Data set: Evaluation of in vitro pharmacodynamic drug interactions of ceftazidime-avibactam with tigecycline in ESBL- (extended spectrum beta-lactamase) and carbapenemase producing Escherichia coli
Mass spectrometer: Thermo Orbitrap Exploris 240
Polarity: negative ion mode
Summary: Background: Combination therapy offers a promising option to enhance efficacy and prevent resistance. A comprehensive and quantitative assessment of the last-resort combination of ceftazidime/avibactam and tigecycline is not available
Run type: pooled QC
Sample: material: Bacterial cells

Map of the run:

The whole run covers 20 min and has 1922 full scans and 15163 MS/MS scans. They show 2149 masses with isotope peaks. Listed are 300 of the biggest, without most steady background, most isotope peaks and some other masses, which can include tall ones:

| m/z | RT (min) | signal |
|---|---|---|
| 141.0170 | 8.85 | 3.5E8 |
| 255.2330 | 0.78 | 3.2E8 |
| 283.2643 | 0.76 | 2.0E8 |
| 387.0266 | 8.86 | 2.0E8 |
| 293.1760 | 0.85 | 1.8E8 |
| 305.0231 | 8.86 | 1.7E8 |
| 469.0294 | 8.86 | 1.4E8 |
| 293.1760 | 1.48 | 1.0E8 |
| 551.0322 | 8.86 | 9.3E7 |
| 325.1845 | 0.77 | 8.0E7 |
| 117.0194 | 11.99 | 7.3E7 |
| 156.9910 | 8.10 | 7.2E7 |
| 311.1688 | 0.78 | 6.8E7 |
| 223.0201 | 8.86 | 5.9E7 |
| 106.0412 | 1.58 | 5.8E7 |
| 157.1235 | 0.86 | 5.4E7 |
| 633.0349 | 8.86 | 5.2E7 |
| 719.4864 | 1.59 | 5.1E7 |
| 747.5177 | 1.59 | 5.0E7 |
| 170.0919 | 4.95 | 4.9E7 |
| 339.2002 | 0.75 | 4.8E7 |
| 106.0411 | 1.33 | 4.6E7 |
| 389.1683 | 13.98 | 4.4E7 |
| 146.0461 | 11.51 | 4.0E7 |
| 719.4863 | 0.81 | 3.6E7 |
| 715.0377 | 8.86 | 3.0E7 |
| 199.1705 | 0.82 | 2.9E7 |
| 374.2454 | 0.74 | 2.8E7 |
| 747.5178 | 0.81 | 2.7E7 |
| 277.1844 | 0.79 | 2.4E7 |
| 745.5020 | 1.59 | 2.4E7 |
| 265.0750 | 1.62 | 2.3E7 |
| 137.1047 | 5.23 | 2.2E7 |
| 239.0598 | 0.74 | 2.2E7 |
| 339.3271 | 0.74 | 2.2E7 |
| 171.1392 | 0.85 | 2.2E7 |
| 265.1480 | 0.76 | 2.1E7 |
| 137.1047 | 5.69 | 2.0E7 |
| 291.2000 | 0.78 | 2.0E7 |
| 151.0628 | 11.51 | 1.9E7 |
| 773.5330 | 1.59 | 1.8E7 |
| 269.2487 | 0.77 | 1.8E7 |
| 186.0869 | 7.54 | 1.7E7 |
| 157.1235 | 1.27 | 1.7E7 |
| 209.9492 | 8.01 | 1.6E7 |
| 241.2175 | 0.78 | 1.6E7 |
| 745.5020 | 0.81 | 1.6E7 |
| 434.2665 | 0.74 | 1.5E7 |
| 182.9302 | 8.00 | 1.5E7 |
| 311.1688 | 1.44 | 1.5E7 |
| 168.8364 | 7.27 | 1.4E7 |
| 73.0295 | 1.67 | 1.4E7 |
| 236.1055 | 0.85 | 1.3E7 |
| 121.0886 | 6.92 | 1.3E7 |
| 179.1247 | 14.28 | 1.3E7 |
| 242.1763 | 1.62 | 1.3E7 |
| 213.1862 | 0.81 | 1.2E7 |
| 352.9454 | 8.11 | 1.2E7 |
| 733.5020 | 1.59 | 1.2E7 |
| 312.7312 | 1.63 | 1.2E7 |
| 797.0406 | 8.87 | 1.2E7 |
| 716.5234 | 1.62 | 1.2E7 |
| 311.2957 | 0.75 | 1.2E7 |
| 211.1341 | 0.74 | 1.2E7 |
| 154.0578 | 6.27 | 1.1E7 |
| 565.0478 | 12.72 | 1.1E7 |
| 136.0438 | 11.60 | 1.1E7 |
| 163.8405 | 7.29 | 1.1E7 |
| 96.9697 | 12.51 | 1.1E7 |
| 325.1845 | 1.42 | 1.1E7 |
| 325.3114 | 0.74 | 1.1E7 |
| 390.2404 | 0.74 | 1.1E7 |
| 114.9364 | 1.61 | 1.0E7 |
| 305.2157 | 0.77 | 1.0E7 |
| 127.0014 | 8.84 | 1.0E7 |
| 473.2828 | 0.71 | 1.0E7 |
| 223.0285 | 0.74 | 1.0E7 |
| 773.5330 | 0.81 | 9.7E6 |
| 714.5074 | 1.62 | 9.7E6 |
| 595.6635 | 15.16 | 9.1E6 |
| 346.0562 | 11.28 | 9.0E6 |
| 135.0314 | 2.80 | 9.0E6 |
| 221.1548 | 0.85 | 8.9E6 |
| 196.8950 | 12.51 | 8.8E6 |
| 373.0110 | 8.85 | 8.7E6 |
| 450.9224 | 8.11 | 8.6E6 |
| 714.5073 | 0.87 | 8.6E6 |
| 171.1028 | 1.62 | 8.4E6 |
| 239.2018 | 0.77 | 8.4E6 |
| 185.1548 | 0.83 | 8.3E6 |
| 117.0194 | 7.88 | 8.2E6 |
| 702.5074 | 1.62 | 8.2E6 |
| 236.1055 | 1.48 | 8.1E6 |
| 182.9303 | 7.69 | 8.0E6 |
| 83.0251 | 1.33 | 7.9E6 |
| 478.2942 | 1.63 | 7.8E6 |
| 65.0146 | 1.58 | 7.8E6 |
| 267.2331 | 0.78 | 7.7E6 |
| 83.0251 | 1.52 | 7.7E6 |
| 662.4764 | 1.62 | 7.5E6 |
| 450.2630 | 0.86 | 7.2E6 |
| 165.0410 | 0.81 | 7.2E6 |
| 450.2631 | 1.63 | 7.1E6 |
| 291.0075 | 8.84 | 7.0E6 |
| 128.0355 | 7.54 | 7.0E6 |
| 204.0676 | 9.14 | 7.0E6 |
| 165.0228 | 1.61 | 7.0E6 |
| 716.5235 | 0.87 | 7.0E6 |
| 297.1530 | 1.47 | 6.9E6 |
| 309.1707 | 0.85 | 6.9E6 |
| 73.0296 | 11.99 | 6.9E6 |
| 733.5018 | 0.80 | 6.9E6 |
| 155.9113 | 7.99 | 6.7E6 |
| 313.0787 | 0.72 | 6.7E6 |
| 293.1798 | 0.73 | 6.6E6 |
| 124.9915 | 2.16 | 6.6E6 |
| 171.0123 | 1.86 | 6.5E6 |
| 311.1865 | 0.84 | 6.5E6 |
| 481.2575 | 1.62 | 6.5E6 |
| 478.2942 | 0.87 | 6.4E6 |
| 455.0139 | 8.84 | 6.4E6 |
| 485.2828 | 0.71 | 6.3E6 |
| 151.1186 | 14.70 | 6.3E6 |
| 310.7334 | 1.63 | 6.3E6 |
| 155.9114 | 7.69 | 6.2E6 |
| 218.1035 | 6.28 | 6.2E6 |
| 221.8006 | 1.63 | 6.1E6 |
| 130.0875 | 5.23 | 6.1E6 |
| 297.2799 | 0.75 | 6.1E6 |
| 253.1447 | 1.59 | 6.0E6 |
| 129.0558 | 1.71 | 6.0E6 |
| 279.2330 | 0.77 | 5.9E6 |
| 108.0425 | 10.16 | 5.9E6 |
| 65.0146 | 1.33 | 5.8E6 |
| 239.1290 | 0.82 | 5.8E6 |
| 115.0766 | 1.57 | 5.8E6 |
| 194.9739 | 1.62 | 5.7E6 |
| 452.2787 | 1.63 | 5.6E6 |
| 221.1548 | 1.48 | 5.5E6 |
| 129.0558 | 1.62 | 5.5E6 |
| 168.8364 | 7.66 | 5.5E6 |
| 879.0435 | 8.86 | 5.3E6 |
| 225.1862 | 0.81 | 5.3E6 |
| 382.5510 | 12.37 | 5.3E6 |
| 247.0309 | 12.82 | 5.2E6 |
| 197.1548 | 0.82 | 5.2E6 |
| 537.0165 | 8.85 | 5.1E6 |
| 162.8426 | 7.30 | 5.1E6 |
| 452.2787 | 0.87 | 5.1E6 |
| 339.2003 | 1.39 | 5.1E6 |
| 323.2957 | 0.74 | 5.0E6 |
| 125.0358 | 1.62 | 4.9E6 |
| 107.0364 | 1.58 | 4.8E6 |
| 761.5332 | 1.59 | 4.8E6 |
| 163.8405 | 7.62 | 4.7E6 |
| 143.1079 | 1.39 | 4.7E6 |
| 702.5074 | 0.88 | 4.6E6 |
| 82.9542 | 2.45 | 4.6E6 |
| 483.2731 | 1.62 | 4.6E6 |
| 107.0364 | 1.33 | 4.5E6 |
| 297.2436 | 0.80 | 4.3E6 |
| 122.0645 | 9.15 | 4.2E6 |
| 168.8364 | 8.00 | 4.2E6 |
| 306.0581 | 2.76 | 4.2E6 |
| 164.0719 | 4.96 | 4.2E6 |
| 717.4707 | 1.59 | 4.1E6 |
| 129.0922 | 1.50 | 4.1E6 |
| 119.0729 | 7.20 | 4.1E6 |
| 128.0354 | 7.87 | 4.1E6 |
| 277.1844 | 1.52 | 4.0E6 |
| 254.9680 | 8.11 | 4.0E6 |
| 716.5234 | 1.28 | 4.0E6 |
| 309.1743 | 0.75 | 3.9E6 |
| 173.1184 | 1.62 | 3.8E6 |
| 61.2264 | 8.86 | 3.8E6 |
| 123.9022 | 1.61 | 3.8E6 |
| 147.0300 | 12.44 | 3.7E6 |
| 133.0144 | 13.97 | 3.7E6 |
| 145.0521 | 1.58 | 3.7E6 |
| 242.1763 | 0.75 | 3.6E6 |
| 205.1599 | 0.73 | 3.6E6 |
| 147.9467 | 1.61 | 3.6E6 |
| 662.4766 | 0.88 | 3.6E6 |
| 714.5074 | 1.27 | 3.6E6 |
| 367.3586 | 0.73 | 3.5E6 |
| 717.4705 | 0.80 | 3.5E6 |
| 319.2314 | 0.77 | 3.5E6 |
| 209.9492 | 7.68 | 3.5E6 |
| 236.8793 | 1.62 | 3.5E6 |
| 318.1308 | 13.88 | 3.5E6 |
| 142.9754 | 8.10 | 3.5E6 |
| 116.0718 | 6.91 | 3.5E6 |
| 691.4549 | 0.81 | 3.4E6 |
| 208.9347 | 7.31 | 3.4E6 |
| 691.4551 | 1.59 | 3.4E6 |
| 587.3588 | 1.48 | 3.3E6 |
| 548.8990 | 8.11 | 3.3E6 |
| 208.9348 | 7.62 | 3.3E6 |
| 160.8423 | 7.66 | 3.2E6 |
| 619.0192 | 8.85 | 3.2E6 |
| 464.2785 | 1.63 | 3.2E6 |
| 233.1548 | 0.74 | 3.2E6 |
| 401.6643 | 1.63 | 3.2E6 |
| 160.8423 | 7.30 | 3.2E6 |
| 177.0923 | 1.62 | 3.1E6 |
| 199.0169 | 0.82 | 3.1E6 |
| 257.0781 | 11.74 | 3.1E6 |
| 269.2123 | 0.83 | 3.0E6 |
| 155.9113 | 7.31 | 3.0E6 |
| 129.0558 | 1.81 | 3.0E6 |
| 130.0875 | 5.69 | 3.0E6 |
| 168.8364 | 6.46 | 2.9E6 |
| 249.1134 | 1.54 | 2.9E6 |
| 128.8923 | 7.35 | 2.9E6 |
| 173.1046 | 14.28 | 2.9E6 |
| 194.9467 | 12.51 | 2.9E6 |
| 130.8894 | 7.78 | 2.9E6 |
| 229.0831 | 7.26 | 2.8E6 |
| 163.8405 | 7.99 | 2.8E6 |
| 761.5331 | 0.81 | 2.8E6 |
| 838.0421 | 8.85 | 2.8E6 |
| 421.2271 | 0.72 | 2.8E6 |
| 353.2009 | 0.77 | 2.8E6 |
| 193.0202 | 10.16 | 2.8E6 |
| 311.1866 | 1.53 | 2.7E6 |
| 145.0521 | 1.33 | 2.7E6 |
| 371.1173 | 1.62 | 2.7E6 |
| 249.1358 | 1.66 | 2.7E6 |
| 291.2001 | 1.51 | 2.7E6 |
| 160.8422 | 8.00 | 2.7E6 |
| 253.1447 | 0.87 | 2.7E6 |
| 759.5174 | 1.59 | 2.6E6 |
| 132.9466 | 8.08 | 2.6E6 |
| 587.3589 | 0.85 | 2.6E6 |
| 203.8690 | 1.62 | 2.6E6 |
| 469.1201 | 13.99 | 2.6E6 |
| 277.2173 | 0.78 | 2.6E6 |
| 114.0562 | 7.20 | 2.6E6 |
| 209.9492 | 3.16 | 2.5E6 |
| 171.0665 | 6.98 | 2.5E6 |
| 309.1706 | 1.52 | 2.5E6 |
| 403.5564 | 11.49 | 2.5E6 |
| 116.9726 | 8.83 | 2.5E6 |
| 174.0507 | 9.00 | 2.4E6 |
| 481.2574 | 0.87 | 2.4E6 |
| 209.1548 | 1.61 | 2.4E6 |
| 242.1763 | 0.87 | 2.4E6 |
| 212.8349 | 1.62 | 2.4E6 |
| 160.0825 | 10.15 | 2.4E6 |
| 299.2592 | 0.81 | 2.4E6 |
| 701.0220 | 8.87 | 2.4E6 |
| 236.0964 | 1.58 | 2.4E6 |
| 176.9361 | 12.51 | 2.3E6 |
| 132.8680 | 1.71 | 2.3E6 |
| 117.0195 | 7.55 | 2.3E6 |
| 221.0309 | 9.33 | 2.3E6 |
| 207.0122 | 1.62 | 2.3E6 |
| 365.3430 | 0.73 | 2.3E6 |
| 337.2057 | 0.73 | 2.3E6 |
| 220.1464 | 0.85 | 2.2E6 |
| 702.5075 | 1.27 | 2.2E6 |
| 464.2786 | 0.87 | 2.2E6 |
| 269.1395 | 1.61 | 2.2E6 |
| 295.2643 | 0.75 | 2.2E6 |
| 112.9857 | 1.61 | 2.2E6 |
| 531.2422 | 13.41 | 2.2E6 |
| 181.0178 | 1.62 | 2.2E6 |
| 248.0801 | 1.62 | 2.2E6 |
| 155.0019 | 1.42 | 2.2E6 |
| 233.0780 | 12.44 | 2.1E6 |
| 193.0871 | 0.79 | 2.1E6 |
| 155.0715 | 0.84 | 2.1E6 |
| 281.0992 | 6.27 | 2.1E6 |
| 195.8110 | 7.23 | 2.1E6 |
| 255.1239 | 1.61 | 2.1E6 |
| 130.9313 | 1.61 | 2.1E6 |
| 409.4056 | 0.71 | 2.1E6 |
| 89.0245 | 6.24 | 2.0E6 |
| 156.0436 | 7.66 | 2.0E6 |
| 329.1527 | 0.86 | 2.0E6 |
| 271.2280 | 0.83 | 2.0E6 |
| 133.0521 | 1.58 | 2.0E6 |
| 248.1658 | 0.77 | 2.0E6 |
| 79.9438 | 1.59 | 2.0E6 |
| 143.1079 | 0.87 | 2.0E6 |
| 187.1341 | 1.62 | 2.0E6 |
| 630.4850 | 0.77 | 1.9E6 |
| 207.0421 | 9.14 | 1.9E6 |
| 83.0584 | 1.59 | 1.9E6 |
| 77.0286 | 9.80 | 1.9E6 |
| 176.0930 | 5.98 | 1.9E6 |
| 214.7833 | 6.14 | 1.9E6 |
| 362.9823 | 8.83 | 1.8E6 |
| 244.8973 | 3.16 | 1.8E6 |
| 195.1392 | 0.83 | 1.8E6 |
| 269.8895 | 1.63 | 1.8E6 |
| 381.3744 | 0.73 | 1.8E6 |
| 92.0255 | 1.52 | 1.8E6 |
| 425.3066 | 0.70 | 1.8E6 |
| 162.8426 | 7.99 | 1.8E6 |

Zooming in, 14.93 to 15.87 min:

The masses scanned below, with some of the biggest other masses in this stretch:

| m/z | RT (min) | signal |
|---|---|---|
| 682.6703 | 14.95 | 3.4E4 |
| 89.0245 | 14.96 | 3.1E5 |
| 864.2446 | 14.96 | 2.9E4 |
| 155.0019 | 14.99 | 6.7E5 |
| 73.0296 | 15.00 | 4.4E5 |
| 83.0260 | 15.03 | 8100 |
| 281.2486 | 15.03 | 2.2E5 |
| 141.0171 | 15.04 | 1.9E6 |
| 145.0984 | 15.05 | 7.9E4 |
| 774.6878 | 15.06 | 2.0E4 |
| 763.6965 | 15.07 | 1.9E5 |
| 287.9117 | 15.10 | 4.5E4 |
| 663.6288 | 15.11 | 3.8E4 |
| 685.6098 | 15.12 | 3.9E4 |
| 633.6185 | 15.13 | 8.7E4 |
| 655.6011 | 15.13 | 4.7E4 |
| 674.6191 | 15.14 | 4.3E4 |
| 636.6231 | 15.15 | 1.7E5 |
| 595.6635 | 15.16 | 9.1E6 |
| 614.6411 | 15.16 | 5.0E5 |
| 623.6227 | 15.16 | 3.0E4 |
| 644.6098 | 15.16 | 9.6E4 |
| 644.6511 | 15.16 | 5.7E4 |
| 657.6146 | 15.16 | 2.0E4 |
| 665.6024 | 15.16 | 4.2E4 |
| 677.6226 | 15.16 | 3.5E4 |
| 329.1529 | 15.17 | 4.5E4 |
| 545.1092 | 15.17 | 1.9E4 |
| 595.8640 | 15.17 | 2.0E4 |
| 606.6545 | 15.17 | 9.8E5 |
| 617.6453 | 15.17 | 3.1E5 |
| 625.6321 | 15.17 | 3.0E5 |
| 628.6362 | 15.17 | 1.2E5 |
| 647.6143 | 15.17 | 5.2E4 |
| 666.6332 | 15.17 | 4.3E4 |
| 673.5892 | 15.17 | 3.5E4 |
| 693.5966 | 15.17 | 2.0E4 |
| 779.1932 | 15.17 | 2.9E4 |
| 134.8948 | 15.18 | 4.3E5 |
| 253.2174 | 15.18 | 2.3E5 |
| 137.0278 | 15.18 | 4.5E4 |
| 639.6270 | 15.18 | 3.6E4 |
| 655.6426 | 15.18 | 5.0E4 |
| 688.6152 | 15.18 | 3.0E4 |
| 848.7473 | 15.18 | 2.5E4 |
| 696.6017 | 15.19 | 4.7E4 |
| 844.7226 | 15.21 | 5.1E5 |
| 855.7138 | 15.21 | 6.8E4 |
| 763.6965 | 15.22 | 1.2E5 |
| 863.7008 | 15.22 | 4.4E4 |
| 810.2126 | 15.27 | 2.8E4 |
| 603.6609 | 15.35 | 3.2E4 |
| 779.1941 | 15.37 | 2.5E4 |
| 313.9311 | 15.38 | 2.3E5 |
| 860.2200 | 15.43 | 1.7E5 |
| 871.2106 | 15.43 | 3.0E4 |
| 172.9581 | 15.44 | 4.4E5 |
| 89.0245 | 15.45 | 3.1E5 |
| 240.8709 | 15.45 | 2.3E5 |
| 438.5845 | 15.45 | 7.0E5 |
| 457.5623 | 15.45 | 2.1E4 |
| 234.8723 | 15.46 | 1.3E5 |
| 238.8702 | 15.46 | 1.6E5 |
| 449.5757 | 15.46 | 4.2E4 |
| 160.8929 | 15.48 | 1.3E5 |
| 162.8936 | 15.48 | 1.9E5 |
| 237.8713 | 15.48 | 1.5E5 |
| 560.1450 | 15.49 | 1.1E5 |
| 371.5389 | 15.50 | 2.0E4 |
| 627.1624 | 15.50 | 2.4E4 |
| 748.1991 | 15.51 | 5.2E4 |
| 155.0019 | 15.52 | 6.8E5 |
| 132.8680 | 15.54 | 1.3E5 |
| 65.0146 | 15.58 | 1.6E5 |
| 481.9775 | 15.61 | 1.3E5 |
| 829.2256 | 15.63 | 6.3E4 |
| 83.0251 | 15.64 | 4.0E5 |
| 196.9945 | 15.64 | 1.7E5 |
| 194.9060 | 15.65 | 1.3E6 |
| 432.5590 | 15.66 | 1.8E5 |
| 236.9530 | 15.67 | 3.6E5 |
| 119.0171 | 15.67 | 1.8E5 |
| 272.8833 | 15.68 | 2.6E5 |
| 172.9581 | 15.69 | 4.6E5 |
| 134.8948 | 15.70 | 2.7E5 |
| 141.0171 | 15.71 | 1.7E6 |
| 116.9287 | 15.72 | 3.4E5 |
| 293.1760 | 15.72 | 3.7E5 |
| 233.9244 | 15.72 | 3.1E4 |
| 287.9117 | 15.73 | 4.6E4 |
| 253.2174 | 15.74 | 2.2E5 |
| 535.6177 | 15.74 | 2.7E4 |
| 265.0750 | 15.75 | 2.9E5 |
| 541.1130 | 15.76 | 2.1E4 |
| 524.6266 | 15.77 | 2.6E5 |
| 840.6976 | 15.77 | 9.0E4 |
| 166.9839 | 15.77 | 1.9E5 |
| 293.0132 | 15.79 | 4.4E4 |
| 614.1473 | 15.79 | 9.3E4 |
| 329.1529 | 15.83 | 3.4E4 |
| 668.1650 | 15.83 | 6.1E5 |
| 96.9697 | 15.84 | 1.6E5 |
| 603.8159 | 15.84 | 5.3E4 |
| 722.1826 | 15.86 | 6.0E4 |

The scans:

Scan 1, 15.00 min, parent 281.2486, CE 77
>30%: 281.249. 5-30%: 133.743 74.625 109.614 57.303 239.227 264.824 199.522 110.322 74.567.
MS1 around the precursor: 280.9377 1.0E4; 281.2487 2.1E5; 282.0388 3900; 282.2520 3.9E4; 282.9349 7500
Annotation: The ion is C18H33O2-. This scan alone may not settle the call.

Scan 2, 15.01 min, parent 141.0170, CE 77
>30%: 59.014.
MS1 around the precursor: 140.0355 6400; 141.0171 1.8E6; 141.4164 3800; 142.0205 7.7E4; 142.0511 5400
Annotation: Tentative composition C4H6NaO4-. This ion alone may not settle the call. Estimated probability 0.86.
Annotated peaks:
  59.014: C2H3O2- loss of C2H3NaO2

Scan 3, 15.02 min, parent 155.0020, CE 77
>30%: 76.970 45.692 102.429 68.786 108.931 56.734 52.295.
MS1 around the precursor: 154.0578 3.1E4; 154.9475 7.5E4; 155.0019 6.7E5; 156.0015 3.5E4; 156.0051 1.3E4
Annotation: Tentative composition C3H7O5S-. This scan alone may not settle the call.

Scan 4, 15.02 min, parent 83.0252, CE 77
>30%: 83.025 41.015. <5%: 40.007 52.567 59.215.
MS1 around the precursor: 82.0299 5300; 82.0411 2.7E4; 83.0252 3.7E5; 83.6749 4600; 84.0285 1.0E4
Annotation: Ion C3H3N2O-, likely [M-H]- of C3H4N2O; structure open. Estimated probability 0.98.
Ranked candidates for C3H4N2O [M-H]-:
  0.45 N-cyanoacetamide, CC(=O)NC#N
  0.55 something else

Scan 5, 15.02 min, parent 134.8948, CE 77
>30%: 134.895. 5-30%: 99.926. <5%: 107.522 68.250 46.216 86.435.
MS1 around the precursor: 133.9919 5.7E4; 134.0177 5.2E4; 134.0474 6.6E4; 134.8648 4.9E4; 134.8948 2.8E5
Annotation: Likely inorganic or metal-containing ion. This scan alone may not settle the call. Estimated probability 0.78.

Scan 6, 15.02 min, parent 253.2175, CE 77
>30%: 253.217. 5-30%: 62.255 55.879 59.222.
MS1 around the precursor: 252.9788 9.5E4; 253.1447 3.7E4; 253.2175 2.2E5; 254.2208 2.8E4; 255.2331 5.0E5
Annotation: Tentative composition C16H29O2-. This scan alone may not settle the call.

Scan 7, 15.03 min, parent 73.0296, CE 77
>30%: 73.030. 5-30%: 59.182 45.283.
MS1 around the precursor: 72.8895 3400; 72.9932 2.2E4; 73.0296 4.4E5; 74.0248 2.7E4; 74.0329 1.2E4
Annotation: The ion is C3H5O2-. This scan alone may not settle the call.

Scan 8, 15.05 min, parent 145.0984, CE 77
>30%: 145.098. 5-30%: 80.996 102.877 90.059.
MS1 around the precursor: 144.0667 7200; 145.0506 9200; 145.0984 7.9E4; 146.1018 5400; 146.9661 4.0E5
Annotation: Tentative composition C6H13N2O2-.

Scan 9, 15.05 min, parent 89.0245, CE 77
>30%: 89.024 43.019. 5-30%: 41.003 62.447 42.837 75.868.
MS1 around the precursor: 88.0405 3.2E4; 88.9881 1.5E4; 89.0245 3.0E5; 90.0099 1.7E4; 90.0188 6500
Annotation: The ion is C3H5O3-. Estimated probability 1.00.
Annotated peaks:
  41.003: C2HO- loss of CH4O2
  43.019: C2H3O- loss of CH2O2
  89.024: precursor

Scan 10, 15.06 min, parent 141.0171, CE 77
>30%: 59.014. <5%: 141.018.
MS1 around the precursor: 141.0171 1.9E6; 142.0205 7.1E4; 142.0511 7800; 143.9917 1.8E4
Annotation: Probably not a sample metabolite as such: salt cluster ion, C4H6O4Na-. This scan alone may not settle the call. Estimated probability 0.95.

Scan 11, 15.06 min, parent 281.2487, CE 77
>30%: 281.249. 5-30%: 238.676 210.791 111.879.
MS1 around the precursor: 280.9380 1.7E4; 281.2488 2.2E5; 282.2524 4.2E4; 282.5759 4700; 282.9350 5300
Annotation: The ion is C18H33O2-. This scan alone may not settle the call.

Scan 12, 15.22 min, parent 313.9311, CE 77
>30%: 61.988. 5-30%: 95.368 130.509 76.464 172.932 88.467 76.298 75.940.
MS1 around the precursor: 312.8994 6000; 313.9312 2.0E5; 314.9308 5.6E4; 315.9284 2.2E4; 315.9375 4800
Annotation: Tentative composition C5H5N3O7PS2-. Estimated probability 0.62.
Annotated peaks:
  172.932: CH2O6PS-

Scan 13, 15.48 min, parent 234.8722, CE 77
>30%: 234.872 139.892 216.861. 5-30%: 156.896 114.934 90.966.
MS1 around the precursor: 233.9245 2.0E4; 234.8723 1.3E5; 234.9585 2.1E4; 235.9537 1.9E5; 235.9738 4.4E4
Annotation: Likely inorganic or metal-containing ion. Estimated probability 0.80.

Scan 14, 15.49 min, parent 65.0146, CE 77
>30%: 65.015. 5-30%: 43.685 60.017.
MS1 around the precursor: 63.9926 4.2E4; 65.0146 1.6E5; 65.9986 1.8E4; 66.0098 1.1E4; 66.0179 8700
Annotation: The ion is C3HN2-. This scan alone may not settle the call.

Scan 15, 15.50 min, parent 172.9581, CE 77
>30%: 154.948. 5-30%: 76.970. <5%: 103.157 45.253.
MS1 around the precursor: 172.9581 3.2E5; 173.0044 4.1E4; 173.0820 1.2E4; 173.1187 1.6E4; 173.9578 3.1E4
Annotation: Tentative composition C2H5O5S2-. This scan alone may not settle the call. Estimated probability 0.87.
Annotated peaks:
  76.970: CHO2S- loss of CH4O3S
  154.948: C2H3O4S2- loss of H2O

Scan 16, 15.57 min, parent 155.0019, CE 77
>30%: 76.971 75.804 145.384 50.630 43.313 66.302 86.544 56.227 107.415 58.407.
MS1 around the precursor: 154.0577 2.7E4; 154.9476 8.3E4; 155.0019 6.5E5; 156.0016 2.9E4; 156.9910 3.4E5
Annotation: Tentative composition C3H7O5S-. This scan alone may not settle the call. Much of the strong signal is not assigned to this ion.

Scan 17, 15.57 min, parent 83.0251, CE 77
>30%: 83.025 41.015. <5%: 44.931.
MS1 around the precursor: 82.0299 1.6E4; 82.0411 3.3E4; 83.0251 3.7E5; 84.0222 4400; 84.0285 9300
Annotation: The ion is C3H3N2O-. This scan alone may not settle the call. Estimated probability 0.98.
Ranked candidates for C3H4N2O [M-H]-:
  0.26 1,3-Dihydroimidazol-2-one, O=c1[nH]cc[nH]1
  0.05 4H-1,3-oxazol-5-imine, N=C1CN=CO1
  0.04 Cyanoacetamide, N#CCC(N)=O
  0.65 something else

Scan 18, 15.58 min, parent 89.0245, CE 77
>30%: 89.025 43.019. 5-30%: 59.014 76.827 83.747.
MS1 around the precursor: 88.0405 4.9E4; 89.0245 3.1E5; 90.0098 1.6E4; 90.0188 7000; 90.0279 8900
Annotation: The ion is C3H5O3-. Estimated probability 1.00.
Annotated peaks:
  43.019: C2H3O- loss of CH2O2
  59.014: C2H3O2- loss of CH2O
  89.025: precursor

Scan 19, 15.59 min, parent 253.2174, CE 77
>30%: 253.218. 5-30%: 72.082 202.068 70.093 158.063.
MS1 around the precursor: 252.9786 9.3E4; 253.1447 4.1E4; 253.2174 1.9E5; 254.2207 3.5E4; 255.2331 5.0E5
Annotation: The ion is C16H29O2-.

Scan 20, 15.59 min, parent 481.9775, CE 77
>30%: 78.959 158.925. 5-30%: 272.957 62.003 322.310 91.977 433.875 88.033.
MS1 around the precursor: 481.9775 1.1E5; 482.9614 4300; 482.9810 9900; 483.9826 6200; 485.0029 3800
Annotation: [M-H]- of C9H16N3O14P3; probably Cytidine triphosphate, Nc1ccn(C2OC(COP(=O)(O)OP(=O)(O)OP(=O)(O)O)C(O)C2O)c(=O)n1 or a near isomer.

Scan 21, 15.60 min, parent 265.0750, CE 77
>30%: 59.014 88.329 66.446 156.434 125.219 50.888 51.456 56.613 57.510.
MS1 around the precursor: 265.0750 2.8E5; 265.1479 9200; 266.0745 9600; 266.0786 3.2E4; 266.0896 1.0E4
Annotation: Tentative composition C10H17O6S-. This scan alone may not settle the call. Much of the strong signal is not assigned to this ion.

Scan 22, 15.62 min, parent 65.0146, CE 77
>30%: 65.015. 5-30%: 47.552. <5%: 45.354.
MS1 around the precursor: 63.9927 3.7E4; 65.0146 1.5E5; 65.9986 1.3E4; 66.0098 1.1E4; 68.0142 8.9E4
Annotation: The ion is C3HN2-. This scan alone may not settle the call.

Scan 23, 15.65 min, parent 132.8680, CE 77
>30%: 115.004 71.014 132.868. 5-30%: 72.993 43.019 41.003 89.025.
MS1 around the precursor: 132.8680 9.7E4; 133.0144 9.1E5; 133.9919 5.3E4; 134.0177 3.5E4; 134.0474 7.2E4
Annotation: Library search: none. No formula scored well. The spectrum may be mixed.

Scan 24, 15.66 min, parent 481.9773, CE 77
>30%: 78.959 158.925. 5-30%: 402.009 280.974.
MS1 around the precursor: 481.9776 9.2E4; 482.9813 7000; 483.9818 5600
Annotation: [M-H]- of C9H16N3O14P3; probably Cytidine triphosphate, Nc1ccn(C2OC(COP(=O)(O)OP(=O)(O)OP(=O)(O)O)C(O)C2O)c(=O)n1 or a near isomer. Estimated probability 0.79.
Ranked candidates for C9H16N3O14P3 [M-H]-:
  0.50 Cytidine triphosphate, Nc1ccn(C2OC(COP(=O)(O)OP(=O)(O)OP(=O)(O)O)C(O)C2O)c(=O)n1
  0.05 Nc1nc(=O)n(C2CC(O)C(CO)O2)cc1OP(=O)(O)OP(=O)(O)OP(=O)(O)O
  0.04 N=c1ccn(C2CC(O)C(COP(=O)(O)OP(=O)(O)OP(=O)(O)O)O2)c(=O)n1O
  0.04 Nc1ccn(C2OC(CO)C(O)C2OP(=O)(O)OP(=O)(O)OP(=O)(O)O)c(=O)n1
  0.37 something else
Annotated peaks:
  78.959: O3P-
  280.974: C6H7N2O7P2-

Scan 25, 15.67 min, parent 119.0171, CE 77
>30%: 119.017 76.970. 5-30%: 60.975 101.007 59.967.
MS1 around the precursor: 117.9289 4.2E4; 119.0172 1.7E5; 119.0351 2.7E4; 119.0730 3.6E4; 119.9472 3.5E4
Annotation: Tentative composition C4H7O2S-. Estimated probability 0.51.
Annotated peaks:
  60.975: CHOS- loss of C3H6O
  76.970: CHO2S- loss of C3H6
  101.007: C4H5OS- loss of H2O
  119.017: precursor

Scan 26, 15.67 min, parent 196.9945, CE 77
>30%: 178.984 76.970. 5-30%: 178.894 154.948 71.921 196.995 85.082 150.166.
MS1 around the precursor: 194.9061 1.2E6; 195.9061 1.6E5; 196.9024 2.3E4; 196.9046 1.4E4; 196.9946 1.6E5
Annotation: Likely inorganic or metal-containing ion. Estimated probability 0.80.

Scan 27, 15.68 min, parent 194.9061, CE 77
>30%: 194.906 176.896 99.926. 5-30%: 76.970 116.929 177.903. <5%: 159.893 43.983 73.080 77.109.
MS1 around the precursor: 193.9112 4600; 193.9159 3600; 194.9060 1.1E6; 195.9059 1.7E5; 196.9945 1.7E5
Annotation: Likely inorganic or metal-containing ion. Estimated probability 0.80.

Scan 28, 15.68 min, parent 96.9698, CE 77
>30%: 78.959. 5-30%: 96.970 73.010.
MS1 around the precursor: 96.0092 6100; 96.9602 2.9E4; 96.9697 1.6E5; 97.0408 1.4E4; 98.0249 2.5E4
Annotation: Tentative composition CH2ClO3-. This scan alone may not settle the call. Estimated probability 0.90.
Ranked candidates for CH3ClO3 [M-H]-:
  0.22 chloromethanetriol, OC(O)(O)Cl
  0.78 something else
Annotated peaks:
  78.959: CClO2- loss of H2O
  96.970: precursor

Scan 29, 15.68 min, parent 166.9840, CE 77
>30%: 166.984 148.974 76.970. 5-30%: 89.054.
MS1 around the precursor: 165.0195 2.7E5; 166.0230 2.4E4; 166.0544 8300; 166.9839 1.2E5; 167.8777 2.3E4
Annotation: Tentative composition C4H7O3S2-. This scan alone may not settle the call. Estimated probability 0.86.
Ranked candidates for C4H8O3S2 [M-H]-:
  0.06 2,3-bis(sulfanyl)oxolane-2,4-diol, OC1COC(O)(S)C1S
  0.04 CSS(=O)(=O)C=CCO (in silico)
  0.90 something else
Annotated peaks:
  76.970: CHO2S- loss of C3H6OS
  148.974: C4H5O2S2- loss of H2O
  166.984: precursor

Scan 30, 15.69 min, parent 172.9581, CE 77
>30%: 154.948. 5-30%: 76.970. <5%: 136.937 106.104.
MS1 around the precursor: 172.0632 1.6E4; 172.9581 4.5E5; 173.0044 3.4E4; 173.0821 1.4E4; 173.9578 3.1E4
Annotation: Tentative composition C2H5O5S2-. This scan alone may not settle the call. Estimated probability 0.70.
Annotated peaks:
  76.970: CHO2S- loss of CH4O3S
  136.937: C2HO3S2- loss of 2 H2O
  154.948: C2H3O4S2- loss of H2O

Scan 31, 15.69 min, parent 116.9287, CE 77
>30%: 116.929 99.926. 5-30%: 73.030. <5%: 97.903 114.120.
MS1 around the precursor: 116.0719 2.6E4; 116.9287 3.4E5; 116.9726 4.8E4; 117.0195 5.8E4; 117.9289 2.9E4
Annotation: Likely inorganic or metal-containing ion. Estimated probability 0.65.

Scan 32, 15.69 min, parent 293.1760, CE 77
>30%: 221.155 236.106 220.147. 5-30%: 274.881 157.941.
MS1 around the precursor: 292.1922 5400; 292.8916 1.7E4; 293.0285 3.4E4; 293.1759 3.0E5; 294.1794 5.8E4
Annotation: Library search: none. Tentative formulas, best first: C17H25O4-, score 0.90.

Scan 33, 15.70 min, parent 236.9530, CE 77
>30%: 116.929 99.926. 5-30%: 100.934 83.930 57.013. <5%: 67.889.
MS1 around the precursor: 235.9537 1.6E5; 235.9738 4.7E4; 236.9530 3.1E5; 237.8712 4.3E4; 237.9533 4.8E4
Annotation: Likely inorganic or metal-containing ion. This scan alone may not settle the call. Estimated probability 0.78.

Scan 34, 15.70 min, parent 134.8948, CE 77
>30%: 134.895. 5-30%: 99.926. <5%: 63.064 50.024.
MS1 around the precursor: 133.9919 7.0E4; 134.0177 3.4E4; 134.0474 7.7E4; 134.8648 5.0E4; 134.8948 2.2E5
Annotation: Likely inorganic or metal-containing ion. This scan alone may not settle the call. Estimated probability 0.78.

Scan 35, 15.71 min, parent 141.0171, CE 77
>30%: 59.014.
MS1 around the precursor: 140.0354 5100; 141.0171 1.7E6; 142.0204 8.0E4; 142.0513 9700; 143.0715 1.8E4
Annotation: Tentative composition C4H6NaO4-. This ion alone may not settle the call. Estimated probability 0.75.
Annotated peaks:
  59.014: C2H3O2- loss of C2H3NaO2

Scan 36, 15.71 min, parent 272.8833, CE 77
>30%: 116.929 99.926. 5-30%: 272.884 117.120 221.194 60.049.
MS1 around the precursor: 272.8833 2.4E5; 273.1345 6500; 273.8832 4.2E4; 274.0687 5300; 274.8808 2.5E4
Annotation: Likely inorganic or metal-containing ion. Estimated probability 0.65.

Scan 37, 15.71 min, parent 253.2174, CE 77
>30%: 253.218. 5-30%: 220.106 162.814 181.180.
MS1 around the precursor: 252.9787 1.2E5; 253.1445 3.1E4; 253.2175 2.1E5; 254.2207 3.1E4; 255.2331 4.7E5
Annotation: The ion is C16H29O2-.

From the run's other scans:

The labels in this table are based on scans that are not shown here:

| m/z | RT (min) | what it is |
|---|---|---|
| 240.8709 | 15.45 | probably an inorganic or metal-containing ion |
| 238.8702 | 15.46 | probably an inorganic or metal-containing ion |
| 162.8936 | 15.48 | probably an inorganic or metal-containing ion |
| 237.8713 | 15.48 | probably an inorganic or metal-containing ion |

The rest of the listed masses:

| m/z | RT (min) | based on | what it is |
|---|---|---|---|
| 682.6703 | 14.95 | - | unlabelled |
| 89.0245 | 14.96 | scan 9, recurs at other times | C3H5O3- (perhaps background, or a peak's tail) |
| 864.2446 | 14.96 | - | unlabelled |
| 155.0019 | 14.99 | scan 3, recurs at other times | tentatively C3H7O5S- (perhaps background, or a peak's tail) |
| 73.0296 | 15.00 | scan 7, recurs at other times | probably C3H5O2- (perhaps background, or a peak's tail) |
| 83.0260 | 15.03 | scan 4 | probably C3H4N2O [M-H]- |
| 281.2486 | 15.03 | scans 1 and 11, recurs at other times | probably C18H33O2- (perhaps background, or a peak's tail) |
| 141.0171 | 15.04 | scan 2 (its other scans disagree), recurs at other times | tentatively C4H6NaO4- (perhaps background, or a peak's tail) |
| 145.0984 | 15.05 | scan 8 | tentatively C6H13N2O2- |
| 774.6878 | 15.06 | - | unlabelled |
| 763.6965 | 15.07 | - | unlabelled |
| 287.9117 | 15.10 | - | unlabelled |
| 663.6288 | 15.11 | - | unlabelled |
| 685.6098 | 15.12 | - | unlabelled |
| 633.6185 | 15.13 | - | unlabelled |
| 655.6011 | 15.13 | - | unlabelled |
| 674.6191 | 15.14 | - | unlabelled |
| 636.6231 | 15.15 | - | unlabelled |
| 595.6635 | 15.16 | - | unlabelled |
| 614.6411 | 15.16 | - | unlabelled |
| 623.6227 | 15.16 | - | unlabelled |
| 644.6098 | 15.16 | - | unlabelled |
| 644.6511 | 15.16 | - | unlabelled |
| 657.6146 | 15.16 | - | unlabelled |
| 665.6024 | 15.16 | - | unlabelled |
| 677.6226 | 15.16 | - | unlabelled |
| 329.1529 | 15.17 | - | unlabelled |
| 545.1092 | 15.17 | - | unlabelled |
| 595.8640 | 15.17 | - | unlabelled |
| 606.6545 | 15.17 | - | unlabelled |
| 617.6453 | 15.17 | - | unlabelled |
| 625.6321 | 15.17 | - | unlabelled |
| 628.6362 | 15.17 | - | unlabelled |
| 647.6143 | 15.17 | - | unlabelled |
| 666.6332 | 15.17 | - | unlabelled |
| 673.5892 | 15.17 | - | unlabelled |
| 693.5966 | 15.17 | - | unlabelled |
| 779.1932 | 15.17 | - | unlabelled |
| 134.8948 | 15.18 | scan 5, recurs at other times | probably an inorganic or metal-containing ion (perhaps background, or a peak's tail) |
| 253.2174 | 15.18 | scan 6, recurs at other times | tentatively C16H29O2- (perhaps background, or a peak's tail) |
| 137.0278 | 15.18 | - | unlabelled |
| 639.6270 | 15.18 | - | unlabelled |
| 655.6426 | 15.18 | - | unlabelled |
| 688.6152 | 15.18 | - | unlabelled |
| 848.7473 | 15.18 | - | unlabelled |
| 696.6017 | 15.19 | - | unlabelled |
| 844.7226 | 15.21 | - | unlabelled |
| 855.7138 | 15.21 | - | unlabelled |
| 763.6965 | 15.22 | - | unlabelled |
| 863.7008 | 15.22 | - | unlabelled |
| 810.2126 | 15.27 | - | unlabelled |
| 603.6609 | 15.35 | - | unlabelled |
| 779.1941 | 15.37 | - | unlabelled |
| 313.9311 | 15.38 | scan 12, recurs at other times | tentatively C5H5N3O7PS2- (perhaps background, or a peak's tail) |
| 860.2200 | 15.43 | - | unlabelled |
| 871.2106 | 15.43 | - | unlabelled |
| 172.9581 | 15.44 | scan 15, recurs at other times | tentatively C2H5O5S2- (perhaps background, or a peak's tail) |
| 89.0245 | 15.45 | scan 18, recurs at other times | C3H5O3- (perhaps background, or a peak's tail) |
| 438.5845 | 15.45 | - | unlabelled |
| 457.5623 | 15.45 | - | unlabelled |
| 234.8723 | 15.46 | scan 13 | probably an inorganic or metal-containing ion |
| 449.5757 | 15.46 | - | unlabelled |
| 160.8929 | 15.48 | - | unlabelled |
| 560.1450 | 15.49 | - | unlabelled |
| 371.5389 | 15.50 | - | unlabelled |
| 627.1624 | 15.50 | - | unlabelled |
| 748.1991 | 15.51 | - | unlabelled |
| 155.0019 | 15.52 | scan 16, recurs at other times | tentatively C3H7O5S- (the spectrum may be mixed) (perhaps background, or a peak's tail) |
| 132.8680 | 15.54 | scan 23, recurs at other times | unlabelled (perhaps background, or a peak's tail) |
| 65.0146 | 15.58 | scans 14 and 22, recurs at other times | probably C3HN2- (perhaps background, or a peak's tail) |
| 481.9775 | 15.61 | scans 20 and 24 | likely Cytidine triphosphate or an isomer, C9H16N3O14P3 [M-H]- |
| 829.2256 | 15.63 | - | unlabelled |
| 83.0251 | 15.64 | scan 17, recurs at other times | probably C3H3N2O- (perhaps background, or a peak's tail) |
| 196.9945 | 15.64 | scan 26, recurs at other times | probably an inorganic or metal-containing ion (perhaps background, or a peak's tail) |
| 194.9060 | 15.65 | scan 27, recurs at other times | probably an inorganic or metal-containing ion (perhaps background, or a peak's tail) |
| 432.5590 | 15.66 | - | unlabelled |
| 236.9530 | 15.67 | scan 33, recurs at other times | probably an inorganic or metal-containing ion (perhaps background, or a peak's tail) |
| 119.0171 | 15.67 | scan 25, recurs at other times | tentatively C4H7O2S- (perhaps background, or a peak's tail) |
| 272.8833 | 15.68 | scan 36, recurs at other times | probably an inorganic or metal-containing ion (perhaps background, or a peak's tail) |
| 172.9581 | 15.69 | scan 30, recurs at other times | tentatively C2H5O5S2- (perhaps background, or a peak's tail) |
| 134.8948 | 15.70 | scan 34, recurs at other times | probably an inorganic or metal-containing ion (perhaps background, or a peak's tail) |
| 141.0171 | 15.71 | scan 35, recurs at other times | tentatively C4H6NaO4- (perhaps background, or a peak's tail) |
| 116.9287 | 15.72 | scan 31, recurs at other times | probably an inorganic or metal-containing ion (perhaps background, or a peak's tail) |
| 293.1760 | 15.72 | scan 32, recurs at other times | unlabelled (perhaps background, or a peak's tail) |
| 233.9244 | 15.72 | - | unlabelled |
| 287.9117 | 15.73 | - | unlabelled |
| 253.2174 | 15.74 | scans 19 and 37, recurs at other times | probably C16H29O2- (perhaps background, or a peak's tail) |
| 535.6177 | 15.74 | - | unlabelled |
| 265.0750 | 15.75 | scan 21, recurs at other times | tentatively C10H17O6S- (the spectrum may be mixed) (perhaps background, or a peak's tail) |
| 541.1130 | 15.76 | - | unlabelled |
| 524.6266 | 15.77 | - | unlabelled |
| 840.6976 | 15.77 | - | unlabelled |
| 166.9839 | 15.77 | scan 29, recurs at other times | tentatively C4H7O3S2- (perhaps background, or a peak's tail) |
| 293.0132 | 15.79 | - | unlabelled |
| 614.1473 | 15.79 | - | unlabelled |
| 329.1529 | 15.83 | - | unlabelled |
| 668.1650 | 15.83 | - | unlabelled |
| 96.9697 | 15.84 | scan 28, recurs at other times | tentatively CH2ClO3- (perhaps background, or a peak's tail) |
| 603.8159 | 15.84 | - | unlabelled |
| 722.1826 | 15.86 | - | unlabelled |